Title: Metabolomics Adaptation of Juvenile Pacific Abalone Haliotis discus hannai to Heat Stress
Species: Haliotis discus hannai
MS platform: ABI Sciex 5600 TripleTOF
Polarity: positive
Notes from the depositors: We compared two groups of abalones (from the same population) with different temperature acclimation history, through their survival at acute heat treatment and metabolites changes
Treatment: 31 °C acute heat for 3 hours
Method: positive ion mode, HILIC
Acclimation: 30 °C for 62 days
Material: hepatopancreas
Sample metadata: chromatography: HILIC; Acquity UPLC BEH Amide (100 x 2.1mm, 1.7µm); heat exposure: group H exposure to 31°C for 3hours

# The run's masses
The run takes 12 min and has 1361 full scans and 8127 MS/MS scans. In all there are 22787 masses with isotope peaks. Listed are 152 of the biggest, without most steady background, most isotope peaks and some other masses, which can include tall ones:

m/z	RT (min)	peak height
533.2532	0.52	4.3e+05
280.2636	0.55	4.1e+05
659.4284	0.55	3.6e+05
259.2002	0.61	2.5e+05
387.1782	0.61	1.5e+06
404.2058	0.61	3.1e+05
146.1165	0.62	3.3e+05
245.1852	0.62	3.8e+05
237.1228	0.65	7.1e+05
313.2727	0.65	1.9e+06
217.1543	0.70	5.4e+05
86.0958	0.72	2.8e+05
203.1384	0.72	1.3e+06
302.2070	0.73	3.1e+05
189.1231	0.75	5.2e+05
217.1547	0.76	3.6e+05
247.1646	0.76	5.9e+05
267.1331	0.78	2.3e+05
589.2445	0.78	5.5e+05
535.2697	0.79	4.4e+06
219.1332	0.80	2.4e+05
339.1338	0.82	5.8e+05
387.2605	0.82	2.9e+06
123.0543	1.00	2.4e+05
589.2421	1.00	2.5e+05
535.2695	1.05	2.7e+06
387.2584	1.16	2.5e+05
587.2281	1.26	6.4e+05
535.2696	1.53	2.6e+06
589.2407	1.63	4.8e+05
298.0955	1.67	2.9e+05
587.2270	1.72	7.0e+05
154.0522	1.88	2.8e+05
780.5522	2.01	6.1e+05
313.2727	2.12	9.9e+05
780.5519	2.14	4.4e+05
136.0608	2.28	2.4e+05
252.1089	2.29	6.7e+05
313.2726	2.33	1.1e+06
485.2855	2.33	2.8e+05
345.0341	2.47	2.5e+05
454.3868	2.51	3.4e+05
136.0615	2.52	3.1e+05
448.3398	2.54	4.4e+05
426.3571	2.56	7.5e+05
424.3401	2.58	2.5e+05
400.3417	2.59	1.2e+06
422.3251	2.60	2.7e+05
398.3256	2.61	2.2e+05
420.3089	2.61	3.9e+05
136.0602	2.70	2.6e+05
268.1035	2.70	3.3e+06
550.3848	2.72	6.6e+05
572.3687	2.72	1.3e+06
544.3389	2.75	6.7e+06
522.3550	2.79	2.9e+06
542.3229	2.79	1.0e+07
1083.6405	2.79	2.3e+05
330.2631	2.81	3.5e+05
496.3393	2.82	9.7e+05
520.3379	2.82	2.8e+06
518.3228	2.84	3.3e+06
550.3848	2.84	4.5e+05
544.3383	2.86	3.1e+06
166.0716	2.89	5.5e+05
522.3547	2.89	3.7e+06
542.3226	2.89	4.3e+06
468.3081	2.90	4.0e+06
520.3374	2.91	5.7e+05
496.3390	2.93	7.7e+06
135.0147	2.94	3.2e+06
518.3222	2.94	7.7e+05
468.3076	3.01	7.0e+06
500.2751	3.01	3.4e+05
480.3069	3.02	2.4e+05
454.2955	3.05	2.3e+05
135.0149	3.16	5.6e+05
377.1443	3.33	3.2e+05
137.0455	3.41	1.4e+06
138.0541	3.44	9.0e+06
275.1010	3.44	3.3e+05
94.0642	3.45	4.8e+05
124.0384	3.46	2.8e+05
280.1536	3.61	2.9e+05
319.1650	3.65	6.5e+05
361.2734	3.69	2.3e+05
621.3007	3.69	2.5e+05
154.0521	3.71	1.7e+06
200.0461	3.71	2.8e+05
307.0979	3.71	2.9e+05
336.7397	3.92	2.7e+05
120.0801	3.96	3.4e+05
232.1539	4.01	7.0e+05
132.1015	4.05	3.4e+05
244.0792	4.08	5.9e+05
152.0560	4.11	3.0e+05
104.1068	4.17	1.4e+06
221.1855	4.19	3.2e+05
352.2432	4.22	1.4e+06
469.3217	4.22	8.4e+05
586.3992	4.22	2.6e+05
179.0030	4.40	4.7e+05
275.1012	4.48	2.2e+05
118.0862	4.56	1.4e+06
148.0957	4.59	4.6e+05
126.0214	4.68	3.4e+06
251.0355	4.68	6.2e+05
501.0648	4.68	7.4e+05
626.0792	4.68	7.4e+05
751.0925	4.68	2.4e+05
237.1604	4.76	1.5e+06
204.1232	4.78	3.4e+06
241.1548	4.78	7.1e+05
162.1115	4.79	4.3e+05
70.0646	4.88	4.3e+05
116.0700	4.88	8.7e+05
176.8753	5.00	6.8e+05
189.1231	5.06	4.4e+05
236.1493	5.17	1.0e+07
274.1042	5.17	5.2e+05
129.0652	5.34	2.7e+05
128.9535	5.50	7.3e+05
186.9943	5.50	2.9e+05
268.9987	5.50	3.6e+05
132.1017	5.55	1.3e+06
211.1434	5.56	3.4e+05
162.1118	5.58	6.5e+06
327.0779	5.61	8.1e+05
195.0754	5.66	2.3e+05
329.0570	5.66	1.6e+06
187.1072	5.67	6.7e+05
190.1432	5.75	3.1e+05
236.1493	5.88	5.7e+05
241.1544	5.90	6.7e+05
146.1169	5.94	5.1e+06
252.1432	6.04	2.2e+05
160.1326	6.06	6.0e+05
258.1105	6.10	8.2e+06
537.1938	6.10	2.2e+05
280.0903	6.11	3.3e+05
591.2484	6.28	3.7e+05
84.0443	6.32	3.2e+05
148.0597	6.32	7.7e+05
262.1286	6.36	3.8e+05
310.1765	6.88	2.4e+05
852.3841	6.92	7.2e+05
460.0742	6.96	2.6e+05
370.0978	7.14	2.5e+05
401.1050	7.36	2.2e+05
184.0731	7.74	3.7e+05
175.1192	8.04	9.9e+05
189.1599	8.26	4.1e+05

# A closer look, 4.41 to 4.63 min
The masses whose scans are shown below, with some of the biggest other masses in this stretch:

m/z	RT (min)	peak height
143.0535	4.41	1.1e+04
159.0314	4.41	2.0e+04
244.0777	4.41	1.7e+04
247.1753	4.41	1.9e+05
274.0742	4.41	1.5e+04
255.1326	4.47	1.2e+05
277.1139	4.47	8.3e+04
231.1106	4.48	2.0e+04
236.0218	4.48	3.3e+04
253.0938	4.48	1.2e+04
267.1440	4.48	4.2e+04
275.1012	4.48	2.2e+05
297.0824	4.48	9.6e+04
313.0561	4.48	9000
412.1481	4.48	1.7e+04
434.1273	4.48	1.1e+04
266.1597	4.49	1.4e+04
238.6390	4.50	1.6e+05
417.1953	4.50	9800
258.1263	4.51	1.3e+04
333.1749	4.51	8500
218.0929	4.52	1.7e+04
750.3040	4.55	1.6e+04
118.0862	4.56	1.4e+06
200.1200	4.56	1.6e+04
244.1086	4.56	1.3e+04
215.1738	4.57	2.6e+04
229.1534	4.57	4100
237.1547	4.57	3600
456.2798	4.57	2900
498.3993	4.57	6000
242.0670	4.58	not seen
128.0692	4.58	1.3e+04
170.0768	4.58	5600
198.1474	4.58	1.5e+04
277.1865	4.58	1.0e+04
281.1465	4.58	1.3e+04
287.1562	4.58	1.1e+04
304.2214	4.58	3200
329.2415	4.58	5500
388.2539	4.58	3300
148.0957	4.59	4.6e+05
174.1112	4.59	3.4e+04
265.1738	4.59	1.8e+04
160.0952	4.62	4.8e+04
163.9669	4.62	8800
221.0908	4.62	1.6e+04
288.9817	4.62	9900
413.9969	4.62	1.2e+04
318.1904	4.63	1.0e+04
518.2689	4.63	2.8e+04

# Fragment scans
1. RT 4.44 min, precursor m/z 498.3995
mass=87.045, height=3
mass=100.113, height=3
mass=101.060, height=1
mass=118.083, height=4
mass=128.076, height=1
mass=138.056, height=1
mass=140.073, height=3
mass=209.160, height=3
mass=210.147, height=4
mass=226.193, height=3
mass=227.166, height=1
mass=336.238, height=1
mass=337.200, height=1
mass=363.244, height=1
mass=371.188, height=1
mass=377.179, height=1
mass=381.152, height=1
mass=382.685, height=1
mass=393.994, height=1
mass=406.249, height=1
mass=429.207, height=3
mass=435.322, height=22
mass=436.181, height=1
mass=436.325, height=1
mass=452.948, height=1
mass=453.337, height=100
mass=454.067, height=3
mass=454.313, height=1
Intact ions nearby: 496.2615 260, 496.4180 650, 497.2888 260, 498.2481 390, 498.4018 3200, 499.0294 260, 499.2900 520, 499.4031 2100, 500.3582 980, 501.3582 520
No annotation.

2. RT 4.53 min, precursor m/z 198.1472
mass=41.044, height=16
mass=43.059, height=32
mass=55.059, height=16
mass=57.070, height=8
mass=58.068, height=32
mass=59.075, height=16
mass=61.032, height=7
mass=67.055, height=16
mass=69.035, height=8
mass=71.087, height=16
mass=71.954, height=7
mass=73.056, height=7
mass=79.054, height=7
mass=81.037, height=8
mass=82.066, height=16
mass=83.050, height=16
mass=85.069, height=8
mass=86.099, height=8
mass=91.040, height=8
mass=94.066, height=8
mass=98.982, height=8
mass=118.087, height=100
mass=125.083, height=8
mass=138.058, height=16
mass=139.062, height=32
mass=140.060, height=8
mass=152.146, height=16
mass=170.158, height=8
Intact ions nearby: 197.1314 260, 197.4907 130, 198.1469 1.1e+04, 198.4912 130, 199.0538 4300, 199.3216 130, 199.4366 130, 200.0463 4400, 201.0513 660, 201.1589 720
Best ion formula, uncertain: C11H20NO2+.
Fragment ions: 57.070 C4H9+ | 67.055 C5H7+ | 69.035 C4H5O+ | 71.087 C5H11+ | 79.054 C6H7+ | 82.066 C5H8N+ | 83.050 C5H7O+ | 86.099 C5H12N+ | 94.066 C6H8N+ | 118.087 C5H12NO2+ (loss of C6H8) | 152.146 C10H18N+ (loss of CH2O2)

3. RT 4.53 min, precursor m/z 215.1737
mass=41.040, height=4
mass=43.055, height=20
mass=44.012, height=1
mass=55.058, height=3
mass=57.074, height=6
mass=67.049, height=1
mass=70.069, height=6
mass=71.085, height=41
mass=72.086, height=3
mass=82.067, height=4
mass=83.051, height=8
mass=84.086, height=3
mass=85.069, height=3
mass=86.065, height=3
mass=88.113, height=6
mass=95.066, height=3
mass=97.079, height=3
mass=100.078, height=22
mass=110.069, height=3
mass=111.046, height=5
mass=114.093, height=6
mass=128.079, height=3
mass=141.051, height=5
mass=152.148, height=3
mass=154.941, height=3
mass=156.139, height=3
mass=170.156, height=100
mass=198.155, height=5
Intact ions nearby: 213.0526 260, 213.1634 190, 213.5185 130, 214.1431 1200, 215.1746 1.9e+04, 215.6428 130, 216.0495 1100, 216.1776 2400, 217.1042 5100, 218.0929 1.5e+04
[M+H]+ of C11H22N2O2; a weak lead is N'-pentylhexanediamide, CCCCCNC(=O)CCCCC(N)=O or something close to it. Likely class: Fatty Acyls.
Structure candidates for C11H22N2O2 [M+H]+, most likely first: N'-pentylhexanediamide, CCCCCNC(=O)CCCCC(N)=O 48% | other 52%
Fragment ions: 43.055 C3H7+ | 71.085 C5H11+ | 88.113 C5H14N+ | 111.046 C6H7O2+ | 114.093 C6H12NO+ | 170.156 C10H20NO+ (loss of CH3NO)

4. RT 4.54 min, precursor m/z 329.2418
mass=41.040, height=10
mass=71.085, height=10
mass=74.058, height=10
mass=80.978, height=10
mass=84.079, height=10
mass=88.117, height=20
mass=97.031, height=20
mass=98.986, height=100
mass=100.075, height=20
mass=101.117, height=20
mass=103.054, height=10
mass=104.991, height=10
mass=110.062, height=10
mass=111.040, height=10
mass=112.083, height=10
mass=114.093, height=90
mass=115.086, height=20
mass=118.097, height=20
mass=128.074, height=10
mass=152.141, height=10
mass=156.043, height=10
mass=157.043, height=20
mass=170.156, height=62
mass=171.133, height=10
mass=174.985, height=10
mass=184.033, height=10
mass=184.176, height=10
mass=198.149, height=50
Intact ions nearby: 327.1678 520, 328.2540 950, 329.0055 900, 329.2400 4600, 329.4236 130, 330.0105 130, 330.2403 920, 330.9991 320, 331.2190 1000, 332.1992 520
Best ion formula, uncertain: C17H33N2O4+. This spectrum alone may not be enough to confirm it.
Fragment ions: 41.040 C3H5+ | 71.085 C5H11+ | 100.075 C5H10NO+ | 103.054 C8H7+ | 110.062 C6H8NO+ | 114.093 C6H12NO+ | 115.086 C5H11N2O+ | 170.156 C10H20NO+ | 198.149 C11H20NO2+

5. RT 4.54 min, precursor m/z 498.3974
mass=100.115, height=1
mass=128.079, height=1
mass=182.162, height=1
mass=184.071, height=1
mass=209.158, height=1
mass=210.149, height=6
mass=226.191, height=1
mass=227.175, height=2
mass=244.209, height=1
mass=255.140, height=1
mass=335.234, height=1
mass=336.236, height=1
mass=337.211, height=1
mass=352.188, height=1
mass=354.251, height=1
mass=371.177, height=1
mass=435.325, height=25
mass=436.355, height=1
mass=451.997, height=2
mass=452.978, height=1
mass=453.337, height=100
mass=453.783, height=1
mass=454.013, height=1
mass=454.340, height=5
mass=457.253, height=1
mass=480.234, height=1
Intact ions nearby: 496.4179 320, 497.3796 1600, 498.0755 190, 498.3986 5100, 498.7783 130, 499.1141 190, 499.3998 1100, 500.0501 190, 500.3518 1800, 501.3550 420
Best ion formula, uncertain: C25H56NO8+. This spectrum alone may not be enough to confirm it. Some main peaks are unassigned, so the spectrum may be mixed.

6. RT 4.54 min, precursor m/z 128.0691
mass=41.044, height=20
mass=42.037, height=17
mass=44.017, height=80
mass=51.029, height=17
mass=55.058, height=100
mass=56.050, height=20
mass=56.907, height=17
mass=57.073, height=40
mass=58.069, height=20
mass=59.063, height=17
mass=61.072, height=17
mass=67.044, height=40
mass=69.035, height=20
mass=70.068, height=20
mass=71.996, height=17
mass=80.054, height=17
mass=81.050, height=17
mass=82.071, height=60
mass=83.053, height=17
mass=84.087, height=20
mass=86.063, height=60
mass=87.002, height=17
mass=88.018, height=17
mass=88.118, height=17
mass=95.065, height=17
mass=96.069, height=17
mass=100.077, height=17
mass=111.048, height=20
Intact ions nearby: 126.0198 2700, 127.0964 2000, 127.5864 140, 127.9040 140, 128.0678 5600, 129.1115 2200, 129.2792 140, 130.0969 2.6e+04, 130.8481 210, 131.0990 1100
Likely formula C6H9NO2 ([M+H]+, ion C6H10NO2+). Some main peaks are unassigned, so the spectrum may be mixed.

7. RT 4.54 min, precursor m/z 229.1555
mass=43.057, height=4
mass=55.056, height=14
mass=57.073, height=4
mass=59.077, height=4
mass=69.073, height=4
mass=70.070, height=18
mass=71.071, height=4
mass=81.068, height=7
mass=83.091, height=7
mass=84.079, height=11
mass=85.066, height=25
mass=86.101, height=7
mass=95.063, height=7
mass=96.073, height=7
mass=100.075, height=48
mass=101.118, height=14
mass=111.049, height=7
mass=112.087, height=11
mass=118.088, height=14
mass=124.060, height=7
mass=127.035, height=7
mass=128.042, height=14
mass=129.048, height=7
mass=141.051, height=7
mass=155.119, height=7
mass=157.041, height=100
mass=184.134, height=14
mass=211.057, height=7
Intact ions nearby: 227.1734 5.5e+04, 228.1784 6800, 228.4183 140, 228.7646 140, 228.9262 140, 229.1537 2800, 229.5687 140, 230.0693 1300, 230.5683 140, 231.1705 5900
Best ion formula, uncertain: C11H21N2O3+. This scan alone may not settle the call. Some main peaks are unassigned, so the spectrum may be mixed.

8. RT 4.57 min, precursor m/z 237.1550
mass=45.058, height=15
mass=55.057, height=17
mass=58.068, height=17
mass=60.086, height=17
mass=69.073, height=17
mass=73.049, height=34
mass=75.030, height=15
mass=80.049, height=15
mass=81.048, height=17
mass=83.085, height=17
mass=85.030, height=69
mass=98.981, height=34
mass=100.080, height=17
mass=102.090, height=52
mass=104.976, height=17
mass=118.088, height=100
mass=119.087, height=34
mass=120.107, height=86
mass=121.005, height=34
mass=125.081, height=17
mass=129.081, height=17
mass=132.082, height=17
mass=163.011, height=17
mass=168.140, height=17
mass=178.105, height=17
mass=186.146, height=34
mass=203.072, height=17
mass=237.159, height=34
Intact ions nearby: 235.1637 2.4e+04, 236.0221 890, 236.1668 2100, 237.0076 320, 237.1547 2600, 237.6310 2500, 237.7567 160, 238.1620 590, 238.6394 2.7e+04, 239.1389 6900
Ion formula C11H22N2NaO2+; adduct and structure open. This ion alone may not settle the call. Some main peaks are unassigned, so the spectrum may be mixed. The spectrum may be mixed.

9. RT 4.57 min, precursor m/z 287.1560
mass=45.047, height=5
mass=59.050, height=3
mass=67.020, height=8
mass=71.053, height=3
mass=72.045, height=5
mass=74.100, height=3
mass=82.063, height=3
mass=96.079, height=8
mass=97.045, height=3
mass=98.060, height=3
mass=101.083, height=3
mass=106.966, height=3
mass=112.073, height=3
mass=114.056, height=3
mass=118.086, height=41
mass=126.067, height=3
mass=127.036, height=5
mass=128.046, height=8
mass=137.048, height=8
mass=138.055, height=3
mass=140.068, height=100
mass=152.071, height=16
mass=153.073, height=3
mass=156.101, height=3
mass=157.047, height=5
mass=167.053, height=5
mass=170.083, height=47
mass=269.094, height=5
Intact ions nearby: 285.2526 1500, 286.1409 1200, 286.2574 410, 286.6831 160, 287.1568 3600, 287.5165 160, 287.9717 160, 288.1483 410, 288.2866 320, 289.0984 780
Low-mass fragments fit 118.086 C5H12NO2+, 72.045 C3H6NO+, 67.020 C4H3O+.

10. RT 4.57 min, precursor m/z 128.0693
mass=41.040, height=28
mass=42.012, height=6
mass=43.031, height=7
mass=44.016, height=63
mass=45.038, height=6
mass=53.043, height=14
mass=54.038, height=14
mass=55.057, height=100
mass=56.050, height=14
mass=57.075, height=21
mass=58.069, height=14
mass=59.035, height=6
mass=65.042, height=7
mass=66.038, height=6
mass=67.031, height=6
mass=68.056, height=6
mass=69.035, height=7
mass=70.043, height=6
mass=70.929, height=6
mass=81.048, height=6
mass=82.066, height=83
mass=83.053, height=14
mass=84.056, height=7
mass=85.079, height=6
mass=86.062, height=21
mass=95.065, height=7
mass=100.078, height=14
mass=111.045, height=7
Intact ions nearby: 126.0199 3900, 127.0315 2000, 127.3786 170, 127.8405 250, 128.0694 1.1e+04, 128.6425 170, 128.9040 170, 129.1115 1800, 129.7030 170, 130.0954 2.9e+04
Likely formula C6H9NO2 ([M+H]+, ion C6H10NO2+). Some main peaks are unassigned, so the spectrum may be mixed.

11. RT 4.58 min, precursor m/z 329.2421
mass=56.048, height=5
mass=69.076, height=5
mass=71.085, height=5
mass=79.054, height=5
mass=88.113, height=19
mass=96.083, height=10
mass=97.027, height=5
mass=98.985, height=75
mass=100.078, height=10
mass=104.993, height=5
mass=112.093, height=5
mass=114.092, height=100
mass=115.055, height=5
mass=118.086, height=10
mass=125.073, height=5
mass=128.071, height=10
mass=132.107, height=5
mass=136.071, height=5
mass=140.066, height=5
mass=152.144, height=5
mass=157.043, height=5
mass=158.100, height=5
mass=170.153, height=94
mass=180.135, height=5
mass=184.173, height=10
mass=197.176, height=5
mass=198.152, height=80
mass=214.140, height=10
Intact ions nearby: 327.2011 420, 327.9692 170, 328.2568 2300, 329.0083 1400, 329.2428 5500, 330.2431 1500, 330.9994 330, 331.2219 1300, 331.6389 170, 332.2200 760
Best ion formula, uncertain: C17H33N2O4+. This spectrum alone may not be enough to confirm it.
Fragment ions: 71.085 C5H11+ | 79.054 C6H7+ | 88.113 C5H14N+ | 96.083 C6H10N+ | 114.092 C6H12NO+ | 115.055 C9H7+ | 118.086 C5H12NO2+ | 125.073 C6H9N2O+ | 128.071 C6H10NO2+ | 152.144 C10H18N+ | 184.173 C11H22NO+ | 198.152 C11H20NO2+

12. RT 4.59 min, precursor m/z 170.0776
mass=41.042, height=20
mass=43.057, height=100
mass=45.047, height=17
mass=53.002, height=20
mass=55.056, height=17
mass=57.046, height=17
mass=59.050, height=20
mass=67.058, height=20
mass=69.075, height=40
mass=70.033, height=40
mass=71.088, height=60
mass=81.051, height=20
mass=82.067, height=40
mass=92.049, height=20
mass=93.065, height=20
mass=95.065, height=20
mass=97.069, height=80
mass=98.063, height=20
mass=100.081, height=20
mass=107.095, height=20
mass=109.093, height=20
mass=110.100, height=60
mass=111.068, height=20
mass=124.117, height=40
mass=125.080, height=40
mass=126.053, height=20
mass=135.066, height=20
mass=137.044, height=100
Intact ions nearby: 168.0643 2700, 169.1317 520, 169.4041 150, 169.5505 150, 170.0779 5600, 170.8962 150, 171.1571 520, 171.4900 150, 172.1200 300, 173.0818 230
Ion formula C6H13NNaO3+; adduct and structure open. This ion alone may not settle the call. Some main peaks are unassigned, so the spectrum may be mixed.

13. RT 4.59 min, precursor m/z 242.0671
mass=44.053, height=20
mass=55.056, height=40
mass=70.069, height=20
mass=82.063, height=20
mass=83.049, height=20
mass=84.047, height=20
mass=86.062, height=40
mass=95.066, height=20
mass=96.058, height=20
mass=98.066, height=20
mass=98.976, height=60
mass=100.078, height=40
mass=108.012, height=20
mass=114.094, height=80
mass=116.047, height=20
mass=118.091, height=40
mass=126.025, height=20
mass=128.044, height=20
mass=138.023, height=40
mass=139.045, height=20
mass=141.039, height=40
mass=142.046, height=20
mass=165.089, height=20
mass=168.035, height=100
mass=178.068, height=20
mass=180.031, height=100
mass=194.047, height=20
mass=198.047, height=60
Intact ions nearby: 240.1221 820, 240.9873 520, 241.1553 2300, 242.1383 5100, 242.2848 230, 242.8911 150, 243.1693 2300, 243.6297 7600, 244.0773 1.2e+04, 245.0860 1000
Low-mass fragments fit 114.094 C6H12NO+, 86.062 C4H8NO+.

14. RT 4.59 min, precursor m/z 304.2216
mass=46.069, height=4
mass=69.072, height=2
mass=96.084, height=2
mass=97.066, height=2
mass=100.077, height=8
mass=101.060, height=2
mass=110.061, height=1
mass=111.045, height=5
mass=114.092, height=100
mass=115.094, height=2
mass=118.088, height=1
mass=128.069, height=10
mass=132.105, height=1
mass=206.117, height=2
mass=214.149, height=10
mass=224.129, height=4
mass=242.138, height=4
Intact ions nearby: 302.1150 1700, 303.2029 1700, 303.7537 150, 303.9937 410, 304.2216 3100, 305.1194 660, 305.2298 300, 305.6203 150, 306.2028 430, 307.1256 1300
Best ion formula, uncertain: C14H30N3O4+.
Fragment ions: 100.077 C5H10NO+ | 111.045 C6H7O2+ | 114.092 C6H12NO+

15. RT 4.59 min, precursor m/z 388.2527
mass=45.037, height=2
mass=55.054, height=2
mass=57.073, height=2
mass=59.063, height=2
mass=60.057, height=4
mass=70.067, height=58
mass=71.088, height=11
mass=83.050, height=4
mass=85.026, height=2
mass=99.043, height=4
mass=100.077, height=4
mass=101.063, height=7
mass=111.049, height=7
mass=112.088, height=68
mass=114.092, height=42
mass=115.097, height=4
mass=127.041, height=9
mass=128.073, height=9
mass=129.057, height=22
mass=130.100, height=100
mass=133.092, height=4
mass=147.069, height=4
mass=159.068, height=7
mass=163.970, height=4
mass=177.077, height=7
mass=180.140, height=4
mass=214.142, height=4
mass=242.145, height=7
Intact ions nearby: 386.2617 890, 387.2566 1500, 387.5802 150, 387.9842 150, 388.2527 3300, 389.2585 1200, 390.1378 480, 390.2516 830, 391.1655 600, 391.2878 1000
Best ion formula, uncertain: C16H38NO9+. This spectrum alone may not be enough to confirm it.
Fragment ions: 83.050 C5H7O+ | 99.043 C5H7O2+ | 127.041 C6H7O3+ | 129.057 C6H9O3+ | 159.068 C7H11O4+ | 177.077 C7H13O5+ | 180.140 C11H18NO+

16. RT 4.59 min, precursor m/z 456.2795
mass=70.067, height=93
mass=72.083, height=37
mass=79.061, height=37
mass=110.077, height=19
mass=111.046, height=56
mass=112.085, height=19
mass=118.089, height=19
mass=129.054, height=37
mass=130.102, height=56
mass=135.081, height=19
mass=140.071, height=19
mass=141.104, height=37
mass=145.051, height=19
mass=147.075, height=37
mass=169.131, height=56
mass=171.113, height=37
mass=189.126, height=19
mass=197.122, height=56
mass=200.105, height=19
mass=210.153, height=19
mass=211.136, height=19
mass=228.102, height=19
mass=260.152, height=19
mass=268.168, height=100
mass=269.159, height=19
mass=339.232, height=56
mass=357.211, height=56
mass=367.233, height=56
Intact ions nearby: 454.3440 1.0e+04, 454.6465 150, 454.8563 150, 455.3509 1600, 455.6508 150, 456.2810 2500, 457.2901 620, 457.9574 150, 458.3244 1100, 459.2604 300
Low-mass fragments fit 111.046 C6H7O2+, 72.083 C4H10N+, 70.067 C4H8N+. Commonly read as 70.067 (proline immonium), though other structures fit.

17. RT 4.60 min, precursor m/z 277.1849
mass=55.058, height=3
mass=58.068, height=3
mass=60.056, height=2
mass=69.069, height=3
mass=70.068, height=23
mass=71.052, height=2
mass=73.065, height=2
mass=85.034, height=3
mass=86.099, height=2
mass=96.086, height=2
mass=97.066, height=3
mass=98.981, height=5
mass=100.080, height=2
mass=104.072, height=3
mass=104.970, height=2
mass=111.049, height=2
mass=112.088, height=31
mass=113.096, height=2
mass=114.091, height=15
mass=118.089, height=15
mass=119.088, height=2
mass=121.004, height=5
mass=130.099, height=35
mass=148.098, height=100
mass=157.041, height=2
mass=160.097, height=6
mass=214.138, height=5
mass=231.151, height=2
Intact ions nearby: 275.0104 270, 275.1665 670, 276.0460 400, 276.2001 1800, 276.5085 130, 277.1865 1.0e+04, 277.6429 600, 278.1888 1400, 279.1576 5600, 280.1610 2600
Ranked ion formulas (unconfirmed): C11H25N4O4+ 0.14.

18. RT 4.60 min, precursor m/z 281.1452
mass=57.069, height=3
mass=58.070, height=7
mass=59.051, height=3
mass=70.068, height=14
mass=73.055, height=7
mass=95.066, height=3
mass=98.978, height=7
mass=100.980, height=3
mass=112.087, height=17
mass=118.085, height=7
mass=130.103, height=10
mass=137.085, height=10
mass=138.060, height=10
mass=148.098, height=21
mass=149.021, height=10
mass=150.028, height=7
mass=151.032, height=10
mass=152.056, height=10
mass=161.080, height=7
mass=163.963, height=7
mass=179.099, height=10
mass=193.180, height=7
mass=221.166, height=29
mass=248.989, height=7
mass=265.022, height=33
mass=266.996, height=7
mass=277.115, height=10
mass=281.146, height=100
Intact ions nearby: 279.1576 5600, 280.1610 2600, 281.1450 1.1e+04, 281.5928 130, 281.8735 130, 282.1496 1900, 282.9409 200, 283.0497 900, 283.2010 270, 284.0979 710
Low-mass fragments fit 148.098 C6H14NO3+, 59.051 C3H7O+, 57.069 C4H9+.

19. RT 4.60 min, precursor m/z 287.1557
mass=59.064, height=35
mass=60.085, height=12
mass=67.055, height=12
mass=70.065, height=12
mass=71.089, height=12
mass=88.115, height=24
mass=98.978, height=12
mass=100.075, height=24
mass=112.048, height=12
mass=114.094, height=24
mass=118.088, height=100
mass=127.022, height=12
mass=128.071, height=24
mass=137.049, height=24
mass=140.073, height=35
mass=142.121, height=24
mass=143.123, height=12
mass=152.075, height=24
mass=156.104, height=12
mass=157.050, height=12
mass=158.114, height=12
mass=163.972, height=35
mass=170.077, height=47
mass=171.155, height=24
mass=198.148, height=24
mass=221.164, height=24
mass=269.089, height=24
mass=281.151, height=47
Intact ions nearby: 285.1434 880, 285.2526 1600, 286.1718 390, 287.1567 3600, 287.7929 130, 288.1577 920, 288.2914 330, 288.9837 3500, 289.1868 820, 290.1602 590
Neutral losses: C5H7NO3 to 158.114. Low-mass fragments fit 156.104 C8H14NO2+, 140.073 C7H10NO2+, 118.088 C5H12NO2+, 114.094 C6H12NO+, 70.065 C4H8N+, 67.055 C5H7+.

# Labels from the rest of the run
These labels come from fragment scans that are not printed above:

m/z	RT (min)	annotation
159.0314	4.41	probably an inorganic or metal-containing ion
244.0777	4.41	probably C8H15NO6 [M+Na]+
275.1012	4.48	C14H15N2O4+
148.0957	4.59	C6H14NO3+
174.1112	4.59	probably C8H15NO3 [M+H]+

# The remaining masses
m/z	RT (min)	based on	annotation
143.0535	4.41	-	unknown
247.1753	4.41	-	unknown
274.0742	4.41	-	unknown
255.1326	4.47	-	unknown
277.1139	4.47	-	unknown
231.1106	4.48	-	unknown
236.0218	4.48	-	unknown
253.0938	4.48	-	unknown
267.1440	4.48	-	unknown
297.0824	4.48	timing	probably [M+Na]+ of the molecule that gives 275.1012 (C14H14N2O4)
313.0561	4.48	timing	probably [M+K]+ of the molecule that gives 275.1012 (C14H14N2O4)
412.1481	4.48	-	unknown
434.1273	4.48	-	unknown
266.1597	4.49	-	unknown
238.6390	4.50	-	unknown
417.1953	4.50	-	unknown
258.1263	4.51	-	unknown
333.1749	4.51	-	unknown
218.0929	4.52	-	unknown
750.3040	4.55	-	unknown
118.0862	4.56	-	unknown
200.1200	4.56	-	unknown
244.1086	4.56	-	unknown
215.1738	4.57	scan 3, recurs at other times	tentatively N'-pentylhexanediamide or an isomer, C11H22N2O2 [M+H]+ (perhaps background, or a peak's tail)
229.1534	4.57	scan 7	tentatively C11H21N2O3+ (the spectrum may be mixed)
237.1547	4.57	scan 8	probably C11H22N2NaO2+ (the spectrum may be mixed)
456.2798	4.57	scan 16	unknown
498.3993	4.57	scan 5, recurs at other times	tentatively C25H56NO8+ (the spectrum may be mixed) (perhaps background, or a peak's tail)
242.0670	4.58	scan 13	unknown
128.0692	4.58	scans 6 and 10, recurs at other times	probably C6H9NO2 [M+H]+ (the spectrum may be mixed) (perhaps background, or a peak's tail)
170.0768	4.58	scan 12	probably C6H13NNaO3+ (the spectrum may be mixed)
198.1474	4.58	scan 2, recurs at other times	tentatively C11H20NO2+ (perhaps background, or a peak's tail)
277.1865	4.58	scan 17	unknown
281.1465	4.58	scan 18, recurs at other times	unknown (perhaps background, or a peak's tail)
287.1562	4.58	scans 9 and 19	unknown
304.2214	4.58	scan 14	tentatively C14H30N3O4+
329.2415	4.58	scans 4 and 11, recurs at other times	tentatively C17H33N2O4+ (perhaps background, or a peak's tail)
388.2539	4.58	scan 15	tentatively C16H38NO9+
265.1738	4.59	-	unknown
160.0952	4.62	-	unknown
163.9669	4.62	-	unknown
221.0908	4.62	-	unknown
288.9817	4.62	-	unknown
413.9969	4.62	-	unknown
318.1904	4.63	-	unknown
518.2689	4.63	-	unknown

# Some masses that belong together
- At 4.48 min, 3 masses probably come from one molecule, C14H14N2O4: 275.1012 [M+H]+, 297.0824 [M+Na]+ and 313.0561 [M+K]+.